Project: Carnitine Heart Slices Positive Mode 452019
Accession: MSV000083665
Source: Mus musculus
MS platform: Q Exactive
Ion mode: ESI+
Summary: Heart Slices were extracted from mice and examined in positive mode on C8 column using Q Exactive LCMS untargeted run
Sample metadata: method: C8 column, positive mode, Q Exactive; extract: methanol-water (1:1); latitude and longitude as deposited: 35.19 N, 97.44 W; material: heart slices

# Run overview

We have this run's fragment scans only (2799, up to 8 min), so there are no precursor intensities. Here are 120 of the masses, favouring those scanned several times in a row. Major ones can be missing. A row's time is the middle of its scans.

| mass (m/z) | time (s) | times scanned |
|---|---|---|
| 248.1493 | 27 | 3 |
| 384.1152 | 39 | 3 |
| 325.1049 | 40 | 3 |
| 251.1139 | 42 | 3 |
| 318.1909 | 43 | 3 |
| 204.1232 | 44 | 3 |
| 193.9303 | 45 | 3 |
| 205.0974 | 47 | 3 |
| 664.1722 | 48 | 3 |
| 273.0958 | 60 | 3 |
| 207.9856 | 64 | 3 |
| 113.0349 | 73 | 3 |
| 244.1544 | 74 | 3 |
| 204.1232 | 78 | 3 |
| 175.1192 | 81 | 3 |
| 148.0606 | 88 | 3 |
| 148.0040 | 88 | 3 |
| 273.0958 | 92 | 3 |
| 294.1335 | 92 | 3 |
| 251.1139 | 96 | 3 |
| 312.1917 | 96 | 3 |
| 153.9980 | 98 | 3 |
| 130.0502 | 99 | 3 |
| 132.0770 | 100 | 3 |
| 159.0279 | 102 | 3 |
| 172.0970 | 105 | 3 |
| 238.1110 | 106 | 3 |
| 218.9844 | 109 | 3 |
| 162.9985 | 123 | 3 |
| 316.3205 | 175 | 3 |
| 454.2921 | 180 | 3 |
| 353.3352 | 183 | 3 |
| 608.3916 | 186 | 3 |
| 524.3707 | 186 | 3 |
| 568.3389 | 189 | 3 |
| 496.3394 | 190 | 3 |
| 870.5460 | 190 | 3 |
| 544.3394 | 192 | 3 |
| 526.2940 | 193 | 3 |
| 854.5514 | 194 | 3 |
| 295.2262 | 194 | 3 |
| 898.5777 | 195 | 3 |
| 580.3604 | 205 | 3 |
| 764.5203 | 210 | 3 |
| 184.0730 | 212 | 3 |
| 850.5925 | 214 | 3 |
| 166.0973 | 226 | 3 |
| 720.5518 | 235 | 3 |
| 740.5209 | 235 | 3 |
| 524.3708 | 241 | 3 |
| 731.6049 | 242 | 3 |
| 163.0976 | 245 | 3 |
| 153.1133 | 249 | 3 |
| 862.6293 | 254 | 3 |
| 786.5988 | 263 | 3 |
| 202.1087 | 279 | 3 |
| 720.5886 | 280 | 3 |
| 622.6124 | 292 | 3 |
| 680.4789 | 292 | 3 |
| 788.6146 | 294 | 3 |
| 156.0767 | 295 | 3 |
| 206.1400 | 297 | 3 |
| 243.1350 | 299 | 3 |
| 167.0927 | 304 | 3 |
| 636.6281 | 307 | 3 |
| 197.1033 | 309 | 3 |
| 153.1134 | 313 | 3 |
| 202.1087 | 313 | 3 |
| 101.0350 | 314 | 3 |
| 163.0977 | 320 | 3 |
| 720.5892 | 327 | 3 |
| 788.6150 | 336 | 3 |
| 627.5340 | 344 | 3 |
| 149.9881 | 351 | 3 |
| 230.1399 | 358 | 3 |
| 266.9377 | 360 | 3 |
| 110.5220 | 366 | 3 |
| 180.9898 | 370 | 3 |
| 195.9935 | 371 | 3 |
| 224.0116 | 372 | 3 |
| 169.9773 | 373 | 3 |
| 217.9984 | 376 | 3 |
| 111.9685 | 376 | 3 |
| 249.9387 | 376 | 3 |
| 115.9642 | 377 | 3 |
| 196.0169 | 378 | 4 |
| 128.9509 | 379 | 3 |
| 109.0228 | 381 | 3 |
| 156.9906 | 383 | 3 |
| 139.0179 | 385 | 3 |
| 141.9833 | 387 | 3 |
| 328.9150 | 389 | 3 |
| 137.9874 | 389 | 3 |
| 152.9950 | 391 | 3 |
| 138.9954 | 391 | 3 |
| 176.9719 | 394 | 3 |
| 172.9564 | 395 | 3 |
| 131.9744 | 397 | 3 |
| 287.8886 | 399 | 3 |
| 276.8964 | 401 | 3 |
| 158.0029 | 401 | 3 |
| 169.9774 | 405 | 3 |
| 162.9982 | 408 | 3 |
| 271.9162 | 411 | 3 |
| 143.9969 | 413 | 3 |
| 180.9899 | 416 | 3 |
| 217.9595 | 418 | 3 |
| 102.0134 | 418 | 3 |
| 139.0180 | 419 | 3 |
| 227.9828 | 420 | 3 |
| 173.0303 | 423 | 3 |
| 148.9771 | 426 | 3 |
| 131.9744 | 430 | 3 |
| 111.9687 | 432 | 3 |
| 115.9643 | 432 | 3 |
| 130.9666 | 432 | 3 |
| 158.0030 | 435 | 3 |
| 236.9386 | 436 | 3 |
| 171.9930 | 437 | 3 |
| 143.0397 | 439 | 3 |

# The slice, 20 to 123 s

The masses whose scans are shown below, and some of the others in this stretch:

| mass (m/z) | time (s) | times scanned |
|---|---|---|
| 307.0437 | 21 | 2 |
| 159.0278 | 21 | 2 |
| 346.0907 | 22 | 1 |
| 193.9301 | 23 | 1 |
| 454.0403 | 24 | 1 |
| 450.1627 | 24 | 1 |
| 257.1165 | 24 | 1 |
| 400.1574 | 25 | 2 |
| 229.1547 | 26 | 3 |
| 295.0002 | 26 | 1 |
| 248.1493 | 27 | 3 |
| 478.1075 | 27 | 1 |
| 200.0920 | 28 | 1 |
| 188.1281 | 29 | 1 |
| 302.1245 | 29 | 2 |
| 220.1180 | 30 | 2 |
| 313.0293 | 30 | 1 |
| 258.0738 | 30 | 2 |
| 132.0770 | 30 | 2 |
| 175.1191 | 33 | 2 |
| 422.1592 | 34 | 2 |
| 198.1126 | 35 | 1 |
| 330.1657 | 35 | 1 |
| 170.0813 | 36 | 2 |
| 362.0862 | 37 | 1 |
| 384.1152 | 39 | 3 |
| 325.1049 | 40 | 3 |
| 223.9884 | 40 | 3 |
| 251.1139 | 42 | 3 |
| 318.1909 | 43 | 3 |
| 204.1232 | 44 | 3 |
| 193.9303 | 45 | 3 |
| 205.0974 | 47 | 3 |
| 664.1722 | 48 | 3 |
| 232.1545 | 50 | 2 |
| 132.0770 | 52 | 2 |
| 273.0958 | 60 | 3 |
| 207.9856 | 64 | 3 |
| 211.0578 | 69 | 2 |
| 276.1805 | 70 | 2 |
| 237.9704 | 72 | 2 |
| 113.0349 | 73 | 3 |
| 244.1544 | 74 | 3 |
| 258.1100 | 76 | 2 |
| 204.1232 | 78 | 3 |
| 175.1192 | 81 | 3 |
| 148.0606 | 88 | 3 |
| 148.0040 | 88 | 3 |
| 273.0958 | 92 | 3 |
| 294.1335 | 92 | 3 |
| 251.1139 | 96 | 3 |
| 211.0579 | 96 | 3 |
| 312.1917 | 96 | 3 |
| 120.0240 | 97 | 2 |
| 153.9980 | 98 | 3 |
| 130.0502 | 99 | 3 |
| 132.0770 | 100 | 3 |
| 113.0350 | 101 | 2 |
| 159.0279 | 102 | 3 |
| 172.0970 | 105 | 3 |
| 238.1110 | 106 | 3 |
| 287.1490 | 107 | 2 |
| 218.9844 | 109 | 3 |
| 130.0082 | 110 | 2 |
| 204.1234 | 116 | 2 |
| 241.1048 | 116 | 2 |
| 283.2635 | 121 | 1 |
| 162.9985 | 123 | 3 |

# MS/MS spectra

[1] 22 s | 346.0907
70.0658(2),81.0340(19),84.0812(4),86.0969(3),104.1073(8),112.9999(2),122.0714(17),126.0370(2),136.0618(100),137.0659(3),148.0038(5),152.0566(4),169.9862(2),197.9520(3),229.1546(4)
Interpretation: Best ion formula, uncertain: C11H17N5O6P+.
Candidates for C11H16N5O6P [M+H]+, with the chance of each:
COP(=O)(O)OCC1OC(n2cnc3c(N)ncnc32)CC1O, p=0.15
other, p=0.85
Annotated peaks:
81.0340 C5H5O+
104.1073 C5H14NO+
122.0714 C6H8N3+

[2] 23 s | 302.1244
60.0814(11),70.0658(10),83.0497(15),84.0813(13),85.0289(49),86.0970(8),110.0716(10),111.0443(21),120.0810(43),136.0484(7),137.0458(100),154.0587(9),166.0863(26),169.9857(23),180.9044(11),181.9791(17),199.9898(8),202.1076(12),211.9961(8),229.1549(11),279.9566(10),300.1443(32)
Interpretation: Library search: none. Formula candidates: C14H16N5O3+, score 0.28. Fragments with one fitting formula: 120.0810 C8H10N+, 111.0443 C6H7O2+, 110.0716 C5H8N3+, 86.0970 C5H12N+, 85.0289 C4H5O2+, 84.0813 C5H10N+, 83.0497 C5H7O+, 70.0658 C4H8N+, 60.0814 C3H10N+. Often a marker: 120.0810 (phenylalanine immonium), 85.0289 (the acylcarnitine marker); isomers are possible.

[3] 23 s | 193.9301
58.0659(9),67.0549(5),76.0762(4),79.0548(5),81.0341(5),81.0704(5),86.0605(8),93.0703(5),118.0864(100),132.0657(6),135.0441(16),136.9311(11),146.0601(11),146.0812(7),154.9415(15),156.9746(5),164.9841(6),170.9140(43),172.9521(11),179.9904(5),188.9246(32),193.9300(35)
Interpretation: Probably not a sample metabolite as such: iron adduct ion, FeC3H5NO3Cl+. This scan alone may not settle the call.

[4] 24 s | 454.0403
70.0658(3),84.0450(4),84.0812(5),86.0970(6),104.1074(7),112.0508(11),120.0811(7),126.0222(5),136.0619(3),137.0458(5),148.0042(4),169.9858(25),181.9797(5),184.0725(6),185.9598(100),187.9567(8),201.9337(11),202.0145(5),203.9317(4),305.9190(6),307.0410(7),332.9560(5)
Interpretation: Reads as inorganic or metal-containing ion. This scan alone may not settle the call.

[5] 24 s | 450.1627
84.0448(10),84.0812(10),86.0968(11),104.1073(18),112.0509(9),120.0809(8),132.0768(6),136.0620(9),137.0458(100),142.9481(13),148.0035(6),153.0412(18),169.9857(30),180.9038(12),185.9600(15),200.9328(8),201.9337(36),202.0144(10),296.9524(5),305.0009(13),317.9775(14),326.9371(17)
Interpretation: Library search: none. No confident formula. Fragments with one fitting formula: 120.0809 C8H10N+, 112.0509 C4H6N3O+, 104.1073 C5H14NO+, 86.0968 C5H12N+, 84.0812 C5H10N+, 84.0448 C4H6NO+. Often a marker: 104.1073 (choline); isomers are possible.

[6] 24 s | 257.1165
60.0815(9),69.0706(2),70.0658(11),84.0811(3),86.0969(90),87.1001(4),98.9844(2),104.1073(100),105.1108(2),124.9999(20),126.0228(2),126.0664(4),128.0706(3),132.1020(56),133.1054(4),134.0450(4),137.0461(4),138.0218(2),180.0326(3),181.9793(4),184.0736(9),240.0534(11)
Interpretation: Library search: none. Formula candidates: C8H21N2O5S+, score 0.47. Fragments with one fitting formula: 104.1073 C5H14NO+, 86.0969 C5H12N+, 70.0658 C4H8N+, 60.0815 C3H10N+. Often a marker: 104.1073 (choline); isomers are possible.

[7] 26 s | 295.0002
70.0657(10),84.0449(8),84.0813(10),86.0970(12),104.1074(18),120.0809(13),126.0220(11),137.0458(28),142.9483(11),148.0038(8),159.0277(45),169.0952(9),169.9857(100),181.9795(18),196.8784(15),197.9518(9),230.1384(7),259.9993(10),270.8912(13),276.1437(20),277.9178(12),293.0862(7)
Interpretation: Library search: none. No confident formula. Fragments with one fitting formula: 86.0970 C5H12N+, 84.0813 C5H10N+, 84.0449 C4H6NO+, 70.0657 C4H8N+.

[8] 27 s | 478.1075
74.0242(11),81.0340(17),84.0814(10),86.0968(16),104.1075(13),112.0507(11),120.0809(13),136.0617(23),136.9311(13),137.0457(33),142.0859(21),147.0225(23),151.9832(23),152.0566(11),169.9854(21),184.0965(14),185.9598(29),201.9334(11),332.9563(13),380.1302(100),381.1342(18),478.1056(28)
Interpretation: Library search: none. No confident formula. Fragments with one fitting formula: 120.0809 C8H10N+, 112.0507 C4H6N3O+, 104.1075 C5H14NO+, 86.0968 C5H12N+, 84.0814 C5H10N+, 81.0340 C5H5O+, 74.0242 C2H4NO2+.

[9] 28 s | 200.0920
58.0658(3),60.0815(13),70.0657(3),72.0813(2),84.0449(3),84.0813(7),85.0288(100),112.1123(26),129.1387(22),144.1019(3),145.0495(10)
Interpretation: Best ion formula, uncertain: C9H14NO4+.
Annotated peaks:
60.0815 C3H10N+
84.0813 C5H10N+
85.0288 C4H5O2+
112.1123 C7H14N+
145.0495 C6H9O4+

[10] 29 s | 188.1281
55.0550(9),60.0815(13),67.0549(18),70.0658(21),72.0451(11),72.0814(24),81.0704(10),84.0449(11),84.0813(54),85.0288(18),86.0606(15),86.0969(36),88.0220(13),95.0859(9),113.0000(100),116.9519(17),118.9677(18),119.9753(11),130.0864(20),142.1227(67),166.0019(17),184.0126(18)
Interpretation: Best ion formula, uncertain: C9H18NO3+.
Annotated peaks:
55.0550 C4H7+
60.0815 C3H10N+
67.0549 C5H7+
70.0658 C4H8N+
72.0451 C3H6NO+
72.0814 C4H10N+
81.0704 C6H9+
84.0449 C4H6NO+
84.0813 C5H10N+
85.0288 C4H5O2+
86.0606 C4H8NO+
86.0969 C5H12N+
95.0859 C7H11+
130.0864 C6H12NO2+
142.1227 C8H16NO+

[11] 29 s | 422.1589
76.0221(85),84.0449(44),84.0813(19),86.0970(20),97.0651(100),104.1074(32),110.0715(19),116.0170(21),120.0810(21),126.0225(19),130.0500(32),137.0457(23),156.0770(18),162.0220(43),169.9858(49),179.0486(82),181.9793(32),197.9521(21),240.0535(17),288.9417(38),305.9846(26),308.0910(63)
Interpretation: C16H28N3O8S+; most likely C16H27N3O8S as [M+H]+. No structure assigned.
Candidates for C16H27N3O8S [M+H]+, with the chance of each:
CCC(O)C(CC=O)SCC(NC(=O)CCC(N)C(=O)O)C(=O)NCC(=O)O (in silico), p=0.13
other, p=0.87
Annotated peaks:
76.0221 C2H6NS+
84.0449 C4H6NO+
84.0813 C5H10N+
86.0970 C5H12N+
97.0651 C6H9O+
104.1074 C5H14NO+
110.0715 C5H8N3+
116.0170 C4H6NOS+
120.0810 C8H10N+
126.0225 C2H8NO3S+
130.0500 C5H8NO3+
137.0457 C4H9O5+
156.0770 C6H10N3O2+
162.0220 C5H8NO3S+
179.0486 C5H11N2O3S+
240.0535 C7H14NO6S+
308.0910 C10H18N3O6S+

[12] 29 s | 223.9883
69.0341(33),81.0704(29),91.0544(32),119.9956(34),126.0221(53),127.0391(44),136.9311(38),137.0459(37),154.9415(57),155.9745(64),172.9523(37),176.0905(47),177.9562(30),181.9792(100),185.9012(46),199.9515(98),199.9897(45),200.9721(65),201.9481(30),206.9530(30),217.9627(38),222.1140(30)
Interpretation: Reads as inorganic or metal-containing ion. This scan alone may not settle the call.

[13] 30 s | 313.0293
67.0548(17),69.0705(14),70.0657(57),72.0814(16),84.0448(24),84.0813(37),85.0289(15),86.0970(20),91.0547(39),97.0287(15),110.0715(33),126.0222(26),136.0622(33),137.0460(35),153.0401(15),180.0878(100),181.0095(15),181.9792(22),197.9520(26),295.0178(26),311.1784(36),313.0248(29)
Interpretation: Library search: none. No confident formula. Fragments with one fitting formula: 110.0715 C5H8N3+, 97.0287 C5H5O2+, 91.0547 C7H7+, 86.0970 C5H12N+, 85.0289 C4H5O2+, 84.0813 C5H10N+, 84.0448 C4H6NO+, 72.0814 C4H10N+, 70.0657 C4H8N+, 69.0705 C5H9+, 67.0548 C5H7+. Often a marker: 110.0715 (histidine immonium), 91.0547 (benzyl or tropylium), 86.0970 (leucine or isoleucine immonium); isomers are possible.

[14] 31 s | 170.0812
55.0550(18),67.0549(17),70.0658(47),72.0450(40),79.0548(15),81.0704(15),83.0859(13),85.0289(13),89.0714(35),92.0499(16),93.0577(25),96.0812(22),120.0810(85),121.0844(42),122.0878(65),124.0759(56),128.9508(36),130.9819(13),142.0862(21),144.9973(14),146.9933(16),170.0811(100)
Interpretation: Best ion formula, uncertain: C8H12NO3+.
Annotated peaks:
55.0550 C4H7+
67.0549 C5H7+
70.0658 C4H8N+
72.0450 C3H6NO+
79.0548 C6H7+
81.0704 C6H9+
83.0859 C6H11+
85.0289 C4H5O2+
92.0499 C6H6N+
93.0577 C6H7N+•
96.0812 C6H10N+
124.0759 C7H10NO+
142.0862 C7H12NO2+
170.0811 C8H12NO3+ precursor

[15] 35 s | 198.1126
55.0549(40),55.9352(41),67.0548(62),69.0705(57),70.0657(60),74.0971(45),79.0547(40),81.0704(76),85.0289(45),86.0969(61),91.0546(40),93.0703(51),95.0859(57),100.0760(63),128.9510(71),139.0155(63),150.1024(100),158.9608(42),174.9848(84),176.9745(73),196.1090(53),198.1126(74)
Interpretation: Best ion formula, uncertain: C10H16NO3+.
Annotated peaks:
55.0549 C4H7+
67.0548 C5H7+
69.0705 C5H9+
70.0657 C4H8N+
74.0971 C4H12N+
79.0547 C6H7+
81.0704 C6H9+
85.0289 C4H5O2+
86.0969 C5H12N+
91.0546 C7H7+
93.0703 C7H9+
95.0859 C7H11+
100.0760 C5H10NO+
198.1126 C10H16NO3+ precursor

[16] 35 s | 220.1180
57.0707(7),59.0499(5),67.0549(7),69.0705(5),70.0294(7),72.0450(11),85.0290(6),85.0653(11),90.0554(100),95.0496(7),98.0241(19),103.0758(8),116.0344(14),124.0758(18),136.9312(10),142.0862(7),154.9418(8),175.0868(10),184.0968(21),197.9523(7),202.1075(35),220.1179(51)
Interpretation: Level 2: pantothenic acid | C9H17NO5 | [M+H]+ | CC(C)(CO)C(O)C(=O)NCCC(=O)O No standard was run, so an isomer is possible.
Annotated peaks:
57.0707 C4H9+
59.0499 C3H7O+
67.0549 C5H7+
69.0705 C5H9+
70.0294 C3H4NO+
72.0450 C3H6NO+
85.0653 C5H9O+
90.0554 C3H8NO2+
95.0496 C6H7O+
98.0241 C4H4NO2+
103.0758 C5H11O2+
116.0344 C4H6NO3+
124.0758 C7H10NO+
142.0862 C7H12NO2+
184.0968 C9H14NO3+
202.1075 C9H16NO4+
220.1179 C9H18NO5+ precursor

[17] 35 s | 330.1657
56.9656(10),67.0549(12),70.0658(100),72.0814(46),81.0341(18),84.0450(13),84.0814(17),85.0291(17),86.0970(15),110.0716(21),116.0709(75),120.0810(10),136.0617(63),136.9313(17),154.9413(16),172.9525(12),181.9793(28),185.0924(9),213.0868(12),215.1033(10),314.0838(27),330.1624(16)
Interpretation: Tentatively Val-Asp-Pro, CC(C)C(N)C(=O)NC(CC(=O)O)C(=O)N1CCCC1C(=O)O or a related isomer (C14H23N3O6, [M+H]+).
Annotated peaks:
67.0549 C5H7+
70.0658 C4H8N+
72.0814 C4H10N+
81.0341 C5H5O+
84.0450 C4H6NO+
84.0814 C5H10N+
85.0291 C4H5O2+
86.0970 C5H12N+
110.0716 C5H8N3+
116.0709 C5H10NO2+
120.0810 C8H10N+
136.0617 C4H10NO4+
185.0924 C8H13N2O3+
213.0868 C9H13N2O4+
215.1033 C9H15N2O4+

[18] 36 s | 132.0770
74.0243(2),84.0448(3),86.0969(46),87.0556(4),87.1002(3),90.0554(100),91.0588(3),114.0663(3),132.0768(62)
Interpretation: [M+H]+ of C4H9N3O2, probably Creatine, CN(CC(=O)O)C(=N)N.
Candidates for C4H9N3O2 [M+H]+, with the chance of each:
Creatine, CN(CC(=O)O)C(=N)N, p=0.89
other, p=0.11
Annotated peaks:
87.0556 C3H7N2O+
90.0554 C3H8NO2+
132.0768 C4H10N3O2+ precursor

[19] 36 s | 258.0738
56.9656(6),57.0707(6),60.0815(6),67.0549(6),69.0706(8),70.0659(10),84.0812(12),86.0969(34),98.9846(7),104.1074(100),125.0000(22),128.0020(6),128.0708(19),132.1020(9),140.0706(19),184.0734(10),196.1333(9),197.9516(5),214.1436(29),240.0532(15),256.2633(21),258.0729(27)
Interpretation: Comes out with scan 16, and together they fit one molecule, C9H17NO5, as [M+H]+ there and [M+K]+ here. [M+K]+ of C9H17NO5; best candidate, uncertain: pantothenic acid, CC(C)(CO)C(O)C(=O)NCCC(=O)O. Another ion of the same compound would help confirm this.
Annotated peaks:
57.0707 C4H9+
60.0815 C3H10N+
67.0549 C5H7+
69.0706 C5H9+
70.0659 C4H8N+
84.0812 C5H10N+
86.0969 C5H12N+
98.9846 C2H4KO2+
104.1074 C5H14NO+
125.0000 C4H6KO2+
128.0708 C6H10NO2+
132.1020 C6H14NO2+
140.0706 C7H10NO2+
258.0729 C9H17KNO5+ precursor

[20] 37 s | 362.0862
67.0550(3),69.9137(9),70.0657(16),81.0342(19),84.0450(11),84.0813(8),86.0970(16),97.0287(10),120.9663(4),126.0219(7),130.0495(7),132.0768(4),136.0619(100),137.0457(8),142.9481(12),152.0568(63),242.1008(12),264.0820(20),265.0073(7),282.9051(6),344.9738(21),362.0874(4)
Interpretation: C11H17N5O7P+; most likely C11H16N5O7P as [M+H]+. No structure assigned.
Annotated peaks:
70.0657 C4H8N+
81.0342 C5H5O+
84.0450 C4H6NO+
84.0813 C5H10N+
86.0970 C5H12N+
97.0287 C5H5O2+
130.0495 C5H8NO3+
136.0619 C5H6N5+
362.0874 C11H17N5O7P+ precursor

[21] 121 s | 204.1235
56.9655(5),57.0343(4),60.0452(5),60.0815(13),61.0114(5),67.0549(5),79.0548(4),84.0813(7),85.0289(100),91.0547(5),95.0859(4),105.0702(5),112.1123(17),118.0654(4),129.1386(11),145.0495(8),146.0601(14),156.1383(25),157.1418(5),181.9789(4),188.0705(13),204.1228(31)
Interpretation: Best ion formula, uncertain: C9H18NO4+.
Annotated peaks:
60.0452 C2H6NO+
60.0815 C3H10N+
67.0549 C5H7+
79.0548 C6H7+
84.0813 C5H10N+
85.0289 C4H5O2+
91.0547 C7H7+
95.0859 C7H11+
105.0702 C8H9+
112.1123 C7H14N+
118.0654 C8H8N+
145.0495 C6H9O4+
204.1228 C9H18NO4+ precursor

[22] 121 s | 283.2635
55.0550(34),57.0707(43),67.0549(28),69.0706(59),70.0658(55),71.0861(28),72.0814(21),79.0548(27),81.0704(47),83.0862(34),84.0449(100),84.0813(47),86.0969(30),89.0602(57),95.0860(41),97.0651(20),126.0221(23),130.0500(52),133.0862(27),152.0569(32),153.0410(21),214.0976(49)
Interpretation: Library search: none. No confident formula. Fragments with one fitting formula: 97.0651 C6H9O+, 95.0860 C7H11+, 89.0602 C4H9O2+, 83.0862 C6H11+, 81.0704 C6H9+, 79.0548 C6H7+, 72.0814 C4H10N+, 71.0861 C5H11+, 70.0658 C4H8N+, 69.0706 C5H9+, 67.0549 C5H7+, 57.0707 C4H9+, 55.0550 C4H7+. Often a marker: 89.0602 (polyethylene glycol unit), 70.0658 (proline immonium); isomers are possible.

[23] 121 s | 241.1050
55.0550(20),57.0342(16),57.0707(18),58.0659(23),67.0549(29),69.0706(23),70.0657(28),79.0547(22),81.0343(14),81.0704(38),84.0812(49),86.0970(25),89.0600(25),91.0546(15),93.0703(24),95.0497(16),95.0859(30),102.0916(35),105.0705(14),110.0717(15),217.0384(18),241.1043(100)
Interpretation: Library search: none. No confident formula. Fragments with one fitting formula: 110.0717 C5H8N3+, 105.0705 C8H9+, 102.0916 C5H12NO+, 95.0859 C7H11+, 91.0546 C7H7+, 89.0600 C4H9O2+, 86.0970 C5H12N+, 84.0812 C5H10N+, 81.0704 C6H9+, 79.0547 C6H7+, 70.0657 C4H8N+, 69.0706 C5H9+, 67.0549 C5H7+, 58.0659 C3H8N+, 57.0707 C4H9+, 57.0342 C3H5O+, 55.0550 C4H7+. Often a marker: 110.0717 (histidine immonium), 91.0546 (benzyl or tropylium), 89.0600 (polyethylene glycol unit); isomers are possible.

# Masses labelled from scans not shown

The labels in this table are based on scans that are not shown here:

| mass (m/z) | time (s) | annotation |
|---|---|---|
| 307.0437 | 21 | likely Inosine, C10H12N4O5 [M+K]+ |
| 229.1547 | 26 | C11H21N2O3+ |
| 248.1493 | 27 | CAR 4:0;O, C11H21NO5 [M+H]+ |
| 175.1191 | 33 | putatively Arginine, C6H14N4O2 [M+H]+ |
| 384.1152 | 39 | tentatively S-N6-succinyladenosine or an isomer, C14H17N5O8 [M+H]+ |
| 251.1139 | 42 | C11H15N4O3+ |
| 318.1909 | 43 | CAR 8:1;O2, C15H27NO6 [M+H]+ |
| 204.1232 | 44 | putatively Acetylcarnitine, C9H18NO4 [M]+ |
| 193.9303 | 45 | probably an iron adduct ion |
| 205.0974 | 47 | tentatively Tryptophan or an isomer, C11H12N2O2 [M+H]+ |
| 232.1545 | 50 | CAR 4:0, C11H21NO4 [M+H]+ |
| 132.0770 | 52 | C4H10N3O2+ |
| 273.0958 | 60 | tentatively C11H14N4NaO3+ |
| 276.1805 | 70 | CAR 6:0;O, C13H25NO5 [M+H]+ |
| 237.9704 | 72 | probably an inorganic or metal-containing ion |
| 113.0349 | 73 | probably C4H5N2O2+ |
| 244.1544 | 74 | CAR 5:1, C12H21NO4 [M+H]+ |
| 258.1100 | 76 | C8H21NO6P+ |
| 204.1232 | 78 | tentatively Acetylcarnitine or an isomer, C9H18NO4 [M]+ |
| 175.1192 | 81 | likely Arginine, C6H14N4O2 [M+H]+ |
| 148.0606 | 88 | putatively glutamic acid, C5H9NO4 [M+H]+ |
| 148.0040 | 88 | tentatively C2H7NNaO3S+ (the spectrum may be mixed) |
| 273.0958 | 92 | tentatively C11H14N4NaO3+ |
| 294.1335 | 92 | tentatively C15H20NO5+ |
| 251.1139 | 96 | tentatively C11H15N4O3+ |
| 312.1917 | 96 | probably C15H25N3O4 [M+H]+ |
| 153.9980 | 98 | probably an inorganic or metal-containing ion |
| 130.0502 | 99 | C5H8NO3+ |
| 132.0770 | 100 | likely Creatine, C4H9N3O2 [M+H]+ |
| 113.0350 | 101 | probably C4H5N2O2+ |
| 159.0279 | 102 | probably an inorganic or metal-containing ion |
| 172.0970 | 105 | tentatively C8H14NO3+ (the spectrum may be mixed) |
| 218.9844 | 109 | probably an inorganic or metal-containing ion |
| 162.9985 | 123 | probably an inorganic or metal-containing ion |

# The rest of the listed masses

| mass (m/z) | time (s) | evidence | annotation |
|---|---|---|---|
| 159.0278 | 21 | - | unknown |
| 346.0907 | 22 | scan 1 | tentatively C11H17N5O6P+ |
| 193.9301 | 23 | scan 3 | probably an iron adduct ion |
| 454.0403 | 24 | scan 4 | probably an inorganic or metal-containing ion |
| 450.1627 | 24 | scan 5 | unknown |
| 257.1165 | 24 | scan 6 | unknown |
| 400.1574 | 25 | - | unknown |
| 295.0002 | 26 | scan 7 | unknown |
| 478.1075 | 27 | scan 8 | unknown |
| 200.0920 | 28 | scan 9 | tentatively C9H14NO4+ |
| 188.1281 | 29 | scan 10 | tentatively C9H18NO3+ |
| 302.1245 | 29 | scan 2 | unknown |
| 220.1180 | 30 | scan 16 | putatively pantothenic acid, C9H17NO5 [M+H]+ |
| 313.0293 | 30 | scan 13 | unknown |
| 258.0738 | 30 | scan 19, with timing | probably [M+K]+ of the molecule that gives 220.1180 (putatively pantothenic acid) |
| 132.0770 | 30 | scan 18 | likely Creatine, C4H9N3O2 [M+H]+ |
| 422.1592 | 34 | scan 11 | probably C16H27N3O8S [M+H]+ |
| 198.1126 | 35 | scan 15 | tentatively C10H16NO3+ |
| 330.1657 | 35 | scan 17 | tentatively Val-Asp-Pro or an isomer, C14H23N3O6 [M+H]+ |
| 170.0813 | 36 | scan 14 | tentatively C8H12NO3+ |
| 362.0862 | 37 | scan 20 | probably C11H16N5O7P [M+H]+ |
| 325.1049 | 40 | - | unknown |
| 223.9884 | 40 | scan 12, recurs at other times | probably an inorganic or metal-containing ion (perhaps background, or a peak's tail) |
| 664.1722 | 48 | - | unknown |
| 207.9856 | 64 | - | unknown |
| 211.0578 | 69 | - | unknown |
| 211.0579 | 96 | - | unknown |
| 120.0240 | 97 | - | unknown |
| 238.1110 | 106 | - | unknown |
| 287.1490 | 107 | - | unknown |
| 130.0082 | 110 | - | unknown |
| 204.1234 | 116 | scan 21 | tentatively C9H18NO4+ |
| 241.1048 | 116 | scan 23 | unknown |
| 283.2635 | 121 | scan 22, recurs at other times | unknown (perhaps background, or a peak's tail) |

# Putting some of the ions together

- At 30 s, 2 masses probably come from one molecule, putatively pantothenic acid (C9H17NO5): 220.1180 [M+H]+ and 258.0738 [M+K]+.